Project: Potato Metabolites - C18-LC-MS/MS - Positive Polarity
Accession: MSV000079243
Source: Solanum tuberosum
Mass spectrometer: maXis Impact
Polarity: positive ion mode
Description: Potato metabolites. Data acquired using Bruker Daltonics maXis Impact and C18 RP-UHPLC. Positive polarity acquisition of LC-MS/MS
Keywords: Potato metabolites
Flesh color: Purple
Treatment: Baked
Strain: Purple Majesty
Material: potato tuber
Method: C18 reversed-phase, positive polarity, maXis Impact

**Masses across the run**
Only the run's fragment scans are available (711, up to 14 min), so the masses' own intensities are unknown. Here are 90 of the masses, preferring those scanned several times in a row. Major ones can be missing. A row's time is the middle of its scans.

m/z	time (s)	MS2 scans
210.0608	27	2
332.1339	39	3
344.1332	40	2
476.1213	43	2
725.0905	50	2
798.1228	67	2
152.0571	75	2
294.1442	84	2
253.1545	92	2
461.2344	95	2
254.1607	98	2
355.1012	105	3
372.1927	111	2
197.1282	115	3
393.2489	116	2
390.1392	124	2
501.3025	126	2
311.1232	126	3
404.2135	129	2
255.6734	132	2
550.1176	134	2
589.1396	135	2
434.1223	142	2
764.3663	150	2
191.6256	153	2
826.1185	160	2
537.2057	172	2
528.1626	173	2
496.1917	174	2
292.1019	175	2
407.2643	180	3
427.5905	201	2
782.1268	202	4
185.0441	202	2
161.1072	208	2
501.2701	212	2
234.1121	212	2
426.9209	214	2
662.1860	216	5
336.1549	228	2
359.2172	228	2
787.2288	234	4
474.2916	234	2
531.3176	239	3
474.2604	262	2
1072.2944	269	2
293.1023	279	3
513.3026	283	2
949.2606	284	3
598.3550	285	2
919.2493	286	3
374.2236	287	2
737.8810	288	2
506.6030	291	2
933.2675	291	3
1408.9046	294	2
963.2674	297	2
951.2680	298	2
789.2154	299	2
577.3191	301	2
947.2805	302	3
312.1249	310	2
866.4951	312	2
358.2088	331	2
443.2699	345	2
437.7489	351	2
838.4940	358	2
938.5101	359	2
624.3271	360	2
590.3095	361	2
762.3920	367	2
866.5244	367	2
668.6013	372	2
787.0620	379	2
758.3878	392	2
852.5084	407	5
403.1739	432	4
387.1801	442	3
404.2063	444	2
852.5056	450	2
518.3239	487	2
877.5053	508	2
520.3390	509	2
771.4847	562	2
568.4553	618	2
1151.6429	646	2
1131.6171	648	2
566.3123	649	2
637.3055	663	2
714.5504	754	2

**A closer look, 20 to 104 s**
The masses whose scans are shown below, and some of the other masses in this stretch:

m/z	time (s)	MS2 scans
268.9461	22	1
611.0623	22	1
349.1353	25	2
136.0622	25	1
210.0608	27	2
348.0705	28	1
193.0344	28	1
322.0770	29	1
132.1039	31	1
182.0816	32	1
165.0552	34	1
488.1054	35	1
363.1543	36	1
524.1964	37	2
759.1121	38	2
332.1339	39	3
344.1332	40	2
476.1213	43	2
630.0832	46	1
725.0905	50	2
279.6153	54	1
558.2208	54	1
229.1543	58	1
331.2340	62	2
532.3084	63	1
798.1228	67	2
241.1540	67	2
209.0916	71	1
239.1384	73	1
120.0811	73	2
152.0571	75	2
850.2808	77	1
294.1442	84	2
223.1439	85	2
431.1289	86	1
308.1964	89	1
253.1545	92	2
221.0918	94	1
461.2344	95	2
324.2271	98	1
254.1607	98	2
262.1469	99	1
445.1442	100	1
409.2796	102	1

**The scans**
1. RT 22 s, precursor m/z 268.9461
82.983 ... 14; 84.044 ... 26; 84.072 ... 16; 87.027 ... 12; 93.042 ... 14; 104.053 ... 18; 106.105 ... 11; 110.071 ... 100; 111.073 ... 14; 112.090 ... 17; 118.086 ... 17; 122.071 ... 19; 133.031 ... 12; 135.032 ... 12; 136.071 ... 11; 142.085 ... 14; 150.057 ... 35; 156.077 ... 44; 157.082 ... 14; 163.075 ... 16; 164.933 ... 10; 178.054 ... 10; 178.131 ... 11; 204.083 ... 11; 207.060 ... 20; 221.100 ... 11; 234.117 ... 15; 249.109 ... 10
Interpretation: Unassigned.

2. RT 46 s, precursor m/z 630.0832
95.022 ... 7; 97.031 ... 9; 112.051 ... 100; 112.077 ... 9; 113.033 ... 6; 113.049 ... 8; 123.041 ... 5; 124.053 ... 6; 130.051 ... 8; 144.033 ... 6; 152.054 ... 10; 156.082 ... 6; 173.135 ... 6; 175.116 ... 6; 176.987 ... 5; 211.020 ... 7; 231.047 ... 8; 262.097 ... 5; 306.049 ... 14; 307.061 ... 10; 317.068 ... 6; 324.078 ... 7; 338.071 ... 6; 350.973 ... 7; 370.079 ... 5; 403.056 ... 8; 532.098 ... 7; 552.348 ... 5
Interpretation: Likely formula C18H25N5O16P2 ([M+H]+, ion C18H26N5O16P2+). Estimated probability 0.74. Class: Pyrimidine nucleotides.
Peak formulas, by exact mass:
  231.047 C4H11N2O9+
  152.054 C4H10NO5+
  112.051 C4H6N3O+
Candidates for C18H25N5O16P2 [M+H]+, with the chance of each:
  Nc1ccn(C2OC(COP(=O)(O)OP(=O)(O)OCC3OC(n4ccc(=O)[nH]c4=O)C(O)C3O)C(O)C2O)c(=O)n1 (32%)
  Nc1ccn(C2OC(COP(=O)(O)OC3C(COP(=O)(O)O)OC(n4ccc(=O)[nH]c4=O)C3O)C(O)C2O)c(=O)n1 (8%)
  Nc1ccn(C2OC(COP(=O)(O)OC3C(O)C(COP(=O)(O)O)OC3n3ccc(=O)[nH]c3=O)C(O)C2O)c(=O)n1 (6%)
  Nc1ccn(C2OC(COP(=O)(O)O)C(OP(=O)(O)OCC3OC(n4ccc(=O)[nH]c4=O)C(O)C3O)C2O)c(=O)n1 (6%)
  Nc1ccn(C2OC(COP(=O)(O)O)C(O)C2OP(=O)(O)OCC2OC(n3ccc(=O)[nH]c3=O)C(O)C2O)c(=O)n1 (5%)
  other (43%)

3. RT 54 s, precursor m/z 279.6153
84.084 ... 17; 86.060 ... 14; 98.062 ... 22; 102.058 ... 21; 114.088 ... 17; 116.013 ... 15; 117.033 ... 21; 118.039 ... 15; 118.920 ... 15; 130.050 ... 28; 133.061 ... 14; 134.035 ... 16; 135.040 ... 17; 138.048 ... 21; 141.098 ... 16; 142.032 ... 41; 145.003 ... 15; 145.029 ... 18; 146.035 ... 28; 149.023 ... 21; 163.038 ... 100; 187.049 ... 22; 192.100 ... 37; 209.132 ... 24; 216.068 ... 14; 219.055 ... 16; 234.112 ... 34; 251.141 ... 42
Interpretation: Not annotated.

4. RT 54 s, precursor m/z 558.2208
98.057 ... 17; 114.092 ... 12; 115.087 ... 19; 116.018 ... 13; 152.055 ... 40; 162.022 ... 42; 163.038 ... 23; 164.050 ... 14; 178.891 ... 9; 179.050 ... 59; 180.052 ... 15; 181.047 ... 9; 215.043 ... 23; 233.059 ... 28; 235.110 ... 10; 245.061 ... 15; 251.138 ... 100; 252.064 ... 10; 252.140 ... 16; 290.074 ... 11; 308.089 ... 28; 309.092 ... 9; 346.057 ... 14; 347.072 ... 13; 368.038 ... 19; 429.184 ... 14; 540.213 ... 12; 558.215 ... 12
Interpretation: Neutral losses: H2O to 540.213. Fragments with one fitting formula: 115.087 C5H11N2O+. Ranked ion formulas (unconfirmed): C29H31F3N3O5+ 0.29; C29H33N3NaO7+ 0.09.

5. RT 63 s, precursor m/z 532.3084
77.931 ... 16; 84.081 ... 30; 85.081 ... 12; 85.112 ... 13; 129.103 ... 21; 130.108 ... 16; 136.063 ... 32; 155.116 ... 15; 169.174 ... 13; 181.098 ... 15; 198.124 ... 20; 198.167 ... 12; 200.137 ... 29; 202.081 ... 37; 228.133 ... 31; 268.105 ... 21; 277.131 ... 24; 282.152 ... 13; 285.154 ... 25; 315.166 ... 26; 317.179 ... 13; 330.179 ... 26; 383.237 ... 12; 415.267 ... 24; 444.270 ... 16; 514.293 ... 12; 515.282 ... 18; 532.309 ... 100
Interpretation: Ion formula probably C22H42N7O8+. This scan alone may not settle the call. Estimated probability 0.66.
Peak formulas, by exact mass:
  532.309 precursor
  515.282 C22H39N6O8+
  415.267 C18H35N6O5+
  383.237 C16H35N2O8+
  317.179 C8H25N6O7+
  315.166 C13H23N4O5+
  282.152 C7H20N7O5+
  202.081 C7H12N3O4+
  198.124 C9H16N3O2+
  181.098 C9H13N2O2+
  136.063 C7H8N2O+•
  84.081 C5H10N+

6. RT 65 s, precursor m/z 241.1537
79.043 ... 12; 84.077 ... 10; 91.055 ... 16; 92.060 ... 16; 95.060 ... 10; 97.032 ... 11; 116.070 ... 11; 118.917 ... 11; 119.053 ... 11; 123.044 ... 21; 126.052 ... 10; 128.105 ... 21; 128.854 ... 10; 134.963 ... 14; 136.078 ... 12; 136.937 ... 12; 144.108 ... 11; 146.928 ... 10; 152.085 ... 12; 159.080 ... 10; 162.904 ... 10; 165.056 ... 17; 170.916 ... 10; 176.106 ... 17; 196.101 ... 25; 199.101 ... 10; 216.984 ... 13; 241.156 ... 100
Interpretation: Ion formula probably C12H21N2O3+. This scan alone may not settle the call.

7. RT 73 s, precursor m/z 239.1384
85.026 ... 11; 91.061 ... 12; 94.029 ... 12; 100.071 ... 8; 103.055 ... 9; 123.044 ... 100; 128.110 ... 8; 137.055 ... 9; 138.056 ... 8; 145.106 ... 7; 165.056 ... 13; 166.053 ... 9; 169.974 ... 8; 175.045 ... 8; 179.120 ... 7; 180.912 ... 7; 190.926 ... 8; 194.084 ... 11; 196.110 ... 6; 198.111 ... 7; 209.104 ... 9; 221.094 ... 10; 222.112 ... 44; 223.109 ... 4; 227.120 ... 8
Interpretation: Likely formula C12H18N2O3 ([M+H]+, ion C12H19N2O3+). Estimated probability 0.78.
Peak formulas, by exact mass:
  222.112 C12H16NO3+
  198.111 C10H16NO3+
  165.056 C9H9O3+
  123.044 C7H7O2+
  103.055 C8H7+
  94.029 C5H4NO+
Candidates for C12H18N2O3 [M+H]+, with the chance of each:
  N-(3-aminopropyl)-3-(3,4-dihydroxyphenyl)propanimidic acid, NCCCNC(=O)CCc1ccc(O)c(O)c1 (19%)
  other (81%)

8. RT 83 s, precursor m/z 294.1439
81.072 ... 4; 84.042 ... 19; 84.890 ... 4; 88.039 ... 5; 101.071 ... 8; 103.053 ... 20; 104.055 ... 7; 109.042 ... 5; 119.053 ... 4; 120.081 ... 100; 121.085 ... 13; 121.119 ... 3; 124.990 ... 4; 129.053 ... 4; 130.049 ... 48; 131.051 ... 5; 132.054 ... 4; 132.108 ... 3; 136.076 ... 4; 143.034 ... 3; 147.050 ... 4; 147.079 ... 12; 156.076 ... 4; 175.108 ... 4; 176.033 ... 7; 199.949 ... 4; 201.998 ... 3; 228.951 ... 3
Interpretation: Tentatively Phe-Gln, NC(=O)CCC(NC(=O)C(N)Cc1ccccc1)C(=O)O or a related isomer (C14H19N3O4, [M+H]+). Estimated probability 0.69. Class: Carboxylic acids and derivatives.
Peak formulas, by exact mass:
  176.033 C9H6NO3+
  147.079 C8H9N3+•
  136.076 C8H10NO+
  130.049 C5H8NO3+
  103.053 C8H7+
  101.071 C4H9N2O+
  88.039 C3H6NO2+

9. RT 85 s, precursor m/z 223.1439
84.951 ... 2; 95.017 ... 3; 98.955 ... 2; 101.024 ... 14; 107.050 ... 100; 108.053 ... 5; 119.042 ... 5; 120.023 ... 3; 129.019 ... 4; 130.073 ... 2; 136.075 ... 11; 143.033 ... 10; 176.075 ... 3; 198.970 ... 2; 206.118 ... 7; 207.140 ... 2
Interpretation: The ion is C12H19N2O2+. This scan alone may not settle the call. Estimated probability 0.94.
Peak formulas, by exact mass:
  206.118 C12H16NO2+
  136.075 C8H10NO+
  107.050 C7H7O+

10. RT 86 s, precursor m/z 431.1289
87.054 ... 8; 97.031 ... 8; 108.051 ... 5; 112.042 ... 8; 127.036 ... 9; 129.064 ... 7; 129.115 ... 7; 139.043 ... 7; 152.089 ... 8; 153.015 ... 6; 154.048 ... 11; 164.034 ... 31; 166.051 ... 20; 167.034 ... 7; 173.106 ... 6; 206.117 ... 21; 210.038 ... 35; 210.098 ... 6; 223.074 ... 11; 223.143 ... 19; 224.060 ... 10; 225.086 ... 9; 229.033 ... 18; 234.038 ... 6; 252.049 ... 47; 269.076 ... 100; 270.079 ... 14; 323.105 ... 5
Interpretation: Neutral losses: C6H10O5 to 269.076. Fragments with one fitting formula: 87.054 C3H7N2O+.

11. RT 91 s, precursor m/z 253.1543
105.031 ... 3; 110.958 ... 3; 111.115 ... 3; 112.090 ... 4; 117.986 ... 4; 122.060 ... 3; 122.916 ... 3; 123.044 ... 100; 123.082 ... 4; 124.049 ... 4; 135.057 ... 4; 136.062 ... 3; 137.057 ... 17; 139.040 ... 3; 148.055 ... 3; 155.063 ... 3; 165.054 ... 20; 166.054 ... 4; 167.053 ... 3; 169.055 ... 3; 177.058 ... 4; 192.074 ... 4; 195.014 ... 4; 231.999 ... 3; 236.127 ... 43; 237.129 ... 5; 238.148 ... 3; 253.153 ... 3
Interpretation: Ion formula probably C13H21N2O3+. This scan alone may not settle the call. Estimated probability 0.65.
Peak formulas, by exact mass:
  253.153 precursor
  236.127 C13H18NO3+
  165.054 C9H9O3+
  123.044 C7H7O2+

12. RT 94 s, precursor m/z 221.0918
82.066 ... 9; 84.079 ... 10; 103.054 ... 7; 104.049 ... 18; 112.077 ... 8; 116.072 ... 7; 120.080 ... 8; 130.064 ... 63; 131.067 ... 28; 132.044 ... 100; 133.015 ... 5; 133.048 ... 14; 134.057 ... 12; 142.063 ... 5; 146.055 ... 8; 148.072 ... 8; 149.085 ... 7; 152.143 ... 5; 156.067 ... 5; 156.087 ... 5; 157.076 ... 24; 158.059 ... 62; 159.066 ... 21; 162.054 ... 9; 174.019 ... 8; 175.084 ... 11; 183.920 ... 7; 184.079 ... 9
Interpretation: Likely formula C11H12N2O3 ([M+H]+, ion C11H13N2O3+). Estimated probability 0.82.
Peak formulas, by exact mass:
  162.054 C9H8NO2+
  157.076 C10H9N2+
  132.044 C8H6NO+
  130.064 C9H8N+
  104.049 C7H6N+
  103.054 C8H7+
  82.066 C5H8N+
Candidates for C11H12N2O3 [M+H]+, with the chance of each:
  2-hydroxy-tryptophan, NC(Cc1c(O)[nH]c2ccccc12)C(=O)O (20%)
  Oxindolylalanine, NC(CC1C(=O)Nc2ccccc21)C(=O)O (15%)
  other (65%)

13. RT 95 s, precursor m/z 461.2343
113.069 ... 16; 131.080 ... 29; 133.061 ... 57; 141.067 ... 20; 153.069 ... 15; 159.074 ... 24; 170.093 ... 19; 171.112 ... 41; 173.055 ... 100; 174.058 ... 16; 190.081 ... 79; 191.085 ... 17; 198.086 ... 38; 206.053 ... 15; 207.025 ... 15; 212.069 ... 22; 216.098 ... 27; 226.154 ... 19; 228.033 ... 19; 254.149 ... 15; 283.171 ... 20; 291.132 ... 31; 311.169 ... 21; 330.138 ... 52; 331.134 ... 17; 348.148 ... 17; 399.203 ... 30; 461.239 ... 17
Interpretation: Likely formula C18H32N6O8 ([M+H]+, ion C18H33N6O8+). This scan alone may not settle the call. Estimated probability 0.93.
Peak formulas, by exact mass:
  461.239 precursor
  331.134 C11H19N6O6+
  283.171 C8H23N6O5+
  254.149 C12H20N3O3+
  226.154 C11H20N3O2+
  216.098 C8H14N3O4+
  190.081 C6H12N3O4+
  173.055 C6H9N2O4+
  171.112 C8H15N2O2+
  170.093 C7H12N3O2+
  153.069 C12H9+
  133.061 C4H9N2O3+

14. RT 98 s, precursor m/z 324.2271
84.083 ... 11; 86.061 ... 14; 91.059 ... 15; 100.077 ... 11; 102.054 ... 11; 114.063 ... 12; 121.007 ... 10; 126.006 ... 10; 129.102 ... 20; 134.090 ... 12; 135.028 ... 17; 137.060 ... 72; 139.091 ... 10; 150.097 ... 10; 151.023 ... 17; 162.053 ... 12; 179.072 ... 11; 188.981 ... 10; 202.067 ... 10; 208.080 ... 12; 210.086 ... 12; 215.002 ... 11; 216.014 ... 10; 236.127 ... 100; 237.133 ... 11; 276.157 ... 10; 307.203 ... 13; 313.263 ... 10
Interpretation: Likely formula C17H29N3O3 ([M+H]+, ion C17H30N3O3+). This scan alone may not settle the call. Estimated probability 0.85.
Peak formulas, by exact mass:
  307.203 C17H27N2O3+
  236.127 C13H18NO3+
  210.086 C9H12N3O3+
  137.060 C8H9O2+
  102.054 C4H8NO2+
Candidates for C17H29N3O3 [M+H]+, with the chance of each:
  COc1cc(CCC(=O)NCCCNCCCCN)ccc1O (in silico) (6%)
  COc1ccc(CCC(=O)NCCCNCCCCN)cc1O (in silico) (3%)
  COc1cc(CCC(=O)NCCCCNCCCN)ccc1O (in silico) (3%)
  other (88%)

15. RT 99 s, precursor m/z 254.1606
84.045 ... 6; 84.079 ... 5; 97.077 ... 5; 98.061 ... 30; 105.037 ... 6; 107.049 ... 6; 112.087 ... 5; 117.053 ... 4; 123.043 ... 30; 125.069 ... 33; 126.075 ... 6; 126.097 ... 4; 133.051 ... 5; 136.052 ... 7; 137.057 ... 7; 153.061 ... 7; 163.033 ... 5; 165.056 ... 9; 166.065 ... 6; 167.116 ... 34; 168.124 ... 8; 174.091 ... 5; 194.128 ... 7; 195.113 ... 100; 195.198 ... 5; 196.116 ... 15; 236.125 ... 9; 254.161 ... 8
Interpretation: Tentatively Verpacamide A, NC(N)=NCCCC1NC(=O)C2CCCN2C1=O or a related isomer (C11H19N5O2, [M+H]+). Estimated probability 0.62. Class: Carboxylic acids and derivatives. This scan alone may not settle the call.
Peak formulas, by exact mass:
  254.161 precursor
  195.113 C10H15N2O2+
  194.128 C10H16N3O+
  168.124 C7H14N5+
  167.116 C7H13N5+•
  133.051 C6H5N4+
  123.043 C7H7O2+
  112.087 C5H10N3+
  107.049 C7H7O+
  84.045 C4H6NO+

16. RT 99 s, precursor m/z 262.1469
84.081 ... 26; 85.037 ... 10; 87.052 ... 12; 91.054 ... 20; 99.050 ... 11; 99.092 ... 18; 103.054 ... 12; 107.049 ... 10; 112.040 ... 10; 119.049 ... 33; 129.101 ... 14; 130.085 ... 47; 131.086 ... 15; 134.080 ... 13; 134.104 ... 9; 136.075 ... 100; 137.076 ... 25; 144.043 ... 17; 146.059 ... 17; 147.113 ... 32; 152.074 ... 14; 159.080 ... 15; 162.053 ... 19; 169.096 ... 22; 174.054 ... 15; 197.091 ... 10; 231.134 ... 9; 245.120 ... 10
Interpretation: Neutral losses: NH3 to 245.120. Fragments with one fitting formula: 84.081 C5H10N+.

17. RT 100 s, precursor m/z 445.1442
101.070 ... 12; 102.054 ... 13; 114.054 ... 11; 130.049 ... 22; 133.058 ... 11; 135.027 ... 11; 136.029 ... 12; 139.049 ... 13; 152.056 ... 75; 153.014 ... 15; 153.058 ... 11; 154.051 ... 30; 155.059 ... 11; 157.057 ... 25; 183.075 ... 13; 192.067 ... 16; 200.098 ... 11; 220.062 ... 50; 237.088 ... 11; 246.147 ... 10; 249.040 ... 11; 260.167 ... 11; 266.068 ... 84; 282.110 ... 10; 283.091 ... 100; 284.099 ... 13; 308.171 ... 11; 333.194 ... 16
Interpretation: Neutral losses: C6H10O5 to 283.091. Fragments with one fitting formula: 102.054 C4H8NO2+.

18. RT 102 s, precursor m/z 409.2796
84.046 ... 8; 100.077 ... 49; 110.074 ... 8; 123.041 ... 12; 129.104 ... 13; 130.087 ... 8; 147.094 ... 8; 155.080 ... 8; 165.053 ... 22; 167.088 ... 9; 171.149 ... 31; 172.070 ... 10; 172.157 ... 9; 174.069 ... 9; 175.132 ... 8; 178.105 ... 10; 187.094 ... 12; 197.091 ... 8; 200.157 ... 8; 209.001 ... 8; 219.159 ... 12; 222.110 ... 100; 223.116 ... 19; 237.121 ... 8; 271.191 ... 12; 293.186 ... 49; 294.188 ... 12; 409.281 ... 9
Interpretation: Likely formula C21H36N4O4 ([M+H]+, ion C21H37N4O4+). This scan alone may not settle the call. Estimated probability 0.81.
Peak formulas, by exact mass:
  409.281 precursor
  293.186 C16H25N2O3+
  271.191 C15H27O4+
  222.110 C10H14N4O2+•
  197.091 C9H13N2O3+
  175.132 C9H19O3+
  171.149 C9H19N2O+
  165.053 C7H7N3O2+•
  155.080 C7H11N2O2+
  130.087 C6H12NO2+
  100.077 C5H10NO+
Candidates for C21H36N4O4 [M+H]+, with the chance of each:
  CC(=O)NCCCNCCCCNCCCNC(=O)CCc1ccc(O)c(O)c1 (in silico) (16%)
  other (84%)

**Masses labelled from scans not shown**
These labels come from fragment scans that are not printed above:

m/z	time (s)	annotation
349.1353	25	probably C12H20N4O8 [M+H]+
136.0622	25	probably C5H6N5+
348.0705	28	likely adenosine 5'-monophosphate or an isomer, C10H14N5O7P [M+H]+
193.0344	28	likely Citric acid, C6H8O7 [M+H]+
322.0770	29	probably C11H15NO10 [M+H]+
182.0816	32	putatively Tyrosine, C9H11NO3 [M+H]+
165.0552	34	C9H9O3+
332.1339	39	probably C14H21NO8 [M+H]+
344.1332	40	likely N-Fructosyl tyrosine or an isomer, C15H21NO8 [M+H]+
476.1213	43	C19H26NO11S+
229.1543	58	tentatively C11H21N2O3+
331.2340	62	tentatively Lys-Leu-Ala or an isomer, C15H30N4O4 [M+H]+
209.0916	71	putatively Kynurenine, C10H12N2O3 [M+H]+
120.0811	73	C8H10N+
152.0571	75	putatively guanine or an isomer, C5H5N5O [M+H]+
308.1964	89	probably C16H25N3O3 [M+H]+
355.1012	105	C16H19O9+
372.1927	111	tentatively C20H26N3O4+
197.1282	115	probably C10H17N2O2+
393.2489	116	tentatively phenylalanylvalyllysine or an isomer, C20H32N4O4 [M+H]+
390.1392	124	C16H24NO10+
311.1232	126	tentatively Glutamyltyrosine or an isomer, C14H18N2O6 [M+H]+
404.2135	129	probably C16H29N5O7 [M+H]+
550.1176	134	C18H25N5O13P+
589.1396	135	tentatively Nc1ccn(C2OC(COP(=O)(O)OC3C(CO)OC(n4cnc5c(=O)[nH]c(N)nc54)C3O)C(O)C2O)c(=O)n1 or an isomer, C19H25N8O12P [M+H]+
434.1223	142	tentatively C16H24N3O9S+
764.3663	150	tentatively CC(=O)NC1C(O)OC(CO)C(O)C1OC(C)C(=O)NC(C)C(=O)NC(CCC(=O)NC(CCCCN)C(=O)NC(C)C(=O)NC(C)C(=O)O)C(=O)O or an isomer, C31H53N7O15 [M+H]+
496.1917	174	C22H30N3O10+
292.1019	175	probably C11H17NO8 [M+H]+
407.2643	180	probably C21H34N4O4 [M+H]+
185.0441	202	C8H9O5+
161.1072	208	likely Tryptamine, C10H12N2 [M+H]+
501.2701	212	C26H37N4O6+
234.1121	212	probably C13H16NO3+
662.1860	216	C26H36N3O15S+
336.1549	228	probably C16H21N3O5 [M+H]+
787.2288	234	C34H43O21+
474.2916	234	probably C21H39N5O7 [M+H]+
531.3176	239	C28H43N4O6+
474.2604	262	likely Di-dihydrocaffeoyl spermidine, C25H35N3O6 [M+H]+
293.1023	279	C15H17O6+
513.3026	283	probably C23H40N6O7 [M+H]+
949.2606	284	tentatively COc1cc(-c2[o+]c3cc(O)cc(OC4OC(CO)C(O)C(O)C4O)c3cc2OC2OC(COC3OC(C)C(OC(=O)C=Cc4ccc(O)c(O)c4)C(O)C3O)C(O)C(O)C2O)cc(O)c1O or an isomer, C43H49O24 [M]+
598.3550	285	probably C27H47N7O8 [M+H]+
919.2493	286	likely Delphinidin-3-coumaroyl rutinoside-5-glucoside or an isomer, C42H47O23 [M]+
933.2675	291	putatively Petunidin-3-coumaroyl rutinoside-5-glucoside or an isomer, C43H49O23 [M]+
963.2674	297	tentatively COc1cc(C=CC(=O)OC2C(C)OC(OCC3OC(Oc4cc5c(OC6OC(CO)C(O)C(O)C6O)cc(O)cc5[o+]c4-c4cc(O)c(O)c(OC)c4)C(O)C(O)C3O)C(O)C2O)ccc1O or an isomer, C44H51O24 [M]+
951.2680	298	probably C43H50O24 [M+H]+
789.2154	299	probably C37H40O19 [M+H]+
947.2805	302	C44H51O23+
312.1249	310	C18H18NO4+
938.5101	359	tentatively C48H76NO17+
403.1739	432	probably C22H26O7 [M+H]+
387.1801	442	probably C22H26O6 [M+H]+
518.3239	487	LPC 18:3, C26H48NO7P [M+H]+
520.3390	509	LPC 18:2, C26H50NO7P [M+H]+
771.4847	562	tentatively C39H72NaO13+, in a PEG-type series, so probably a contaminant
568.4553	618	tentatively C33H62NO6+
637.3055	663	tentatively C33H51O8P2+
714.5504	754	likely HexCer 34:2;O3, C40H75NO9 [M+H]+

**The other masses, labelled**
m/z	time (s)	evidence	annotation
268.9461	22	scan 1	no label
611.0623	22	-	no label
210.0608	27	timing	probably [M+NH4]+ of the molecule that gives 193.0344 (likely Citric acid)
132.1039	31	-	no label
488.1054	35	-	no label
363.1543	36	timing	probably [2M+H]+ of the molecule that gives 182.0816 (putatively Tyrosine)
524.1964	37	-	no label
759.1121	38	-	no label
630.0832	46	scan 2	probably C18H25N5O16P2 [M+H]+
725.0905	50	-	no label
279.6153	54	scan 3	no label
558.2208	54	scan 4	no label
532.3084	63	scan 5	tentatively C22H42N7O8+
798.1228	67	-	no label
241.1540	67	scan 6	tentatively C12H21N2O3+
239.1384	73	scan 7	probably C12H18N2O3 [M+H]+
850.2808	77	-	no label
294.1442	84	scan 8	tentatively Phe-Gln or an isomer, C14H19N3O4 [M+H]+
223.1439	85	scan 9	probably C12H19N2O2+
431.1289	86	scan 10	no label
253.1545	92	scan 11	tentatively C13H21N2O3+
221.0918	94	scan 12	probably C11H12N2O3 [M+H]+
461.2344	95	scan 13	probably C18H32N6O8 [M+H]+
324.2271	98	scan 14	probably C17H29N3O3 [M+H]+
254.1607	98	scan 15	tentatively Verpacamide A or an isomer, C11H19N5O2 [M+H]+
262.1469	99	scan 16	no label
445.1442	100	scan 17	no label
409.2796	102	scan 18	probably C21H36N4O4 [M+H]+
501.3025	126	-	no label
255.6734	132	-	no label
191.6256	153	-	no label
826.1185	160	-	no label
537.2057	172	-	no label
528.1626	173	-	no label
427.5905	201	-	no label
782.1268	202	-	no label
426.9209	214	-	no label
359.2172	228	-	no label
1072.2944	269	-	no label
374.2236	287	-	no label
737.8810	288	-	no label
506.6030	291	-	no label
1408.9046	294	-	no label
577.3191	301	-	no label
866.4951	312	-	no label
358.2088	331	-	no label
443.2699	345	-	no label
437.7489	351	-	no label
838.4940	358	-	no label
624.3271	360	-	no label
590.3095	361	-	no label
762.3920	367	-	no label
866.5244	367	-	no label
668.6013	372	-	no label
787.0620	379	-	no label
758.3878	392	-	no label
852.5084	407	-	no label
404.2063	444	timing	probably [M+NH4]+ of the molecule that gives 387.1801 (C22H26O6)
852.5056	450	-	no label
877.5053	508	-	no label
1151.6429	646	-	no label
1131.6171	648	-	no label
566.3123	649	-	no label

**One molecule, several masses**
- At 28 s, 2 masses probably come from one molecule, likely Citric acid (C6H8O7): 193.0344 [M+H]+ and 210.0608 [M+NH4]+.
- At 32 s, 2 masses probably come from one molecule, putatively Tyrosine (C9H11NO3): 182.0816 [M+H]+ and 363.1543 [2M+H]+.
- At 442 s, 2 masses probably come from one molecule, C22H26O6: 387.1801 [M+H]+ and 404.2063 [M+NH4]+.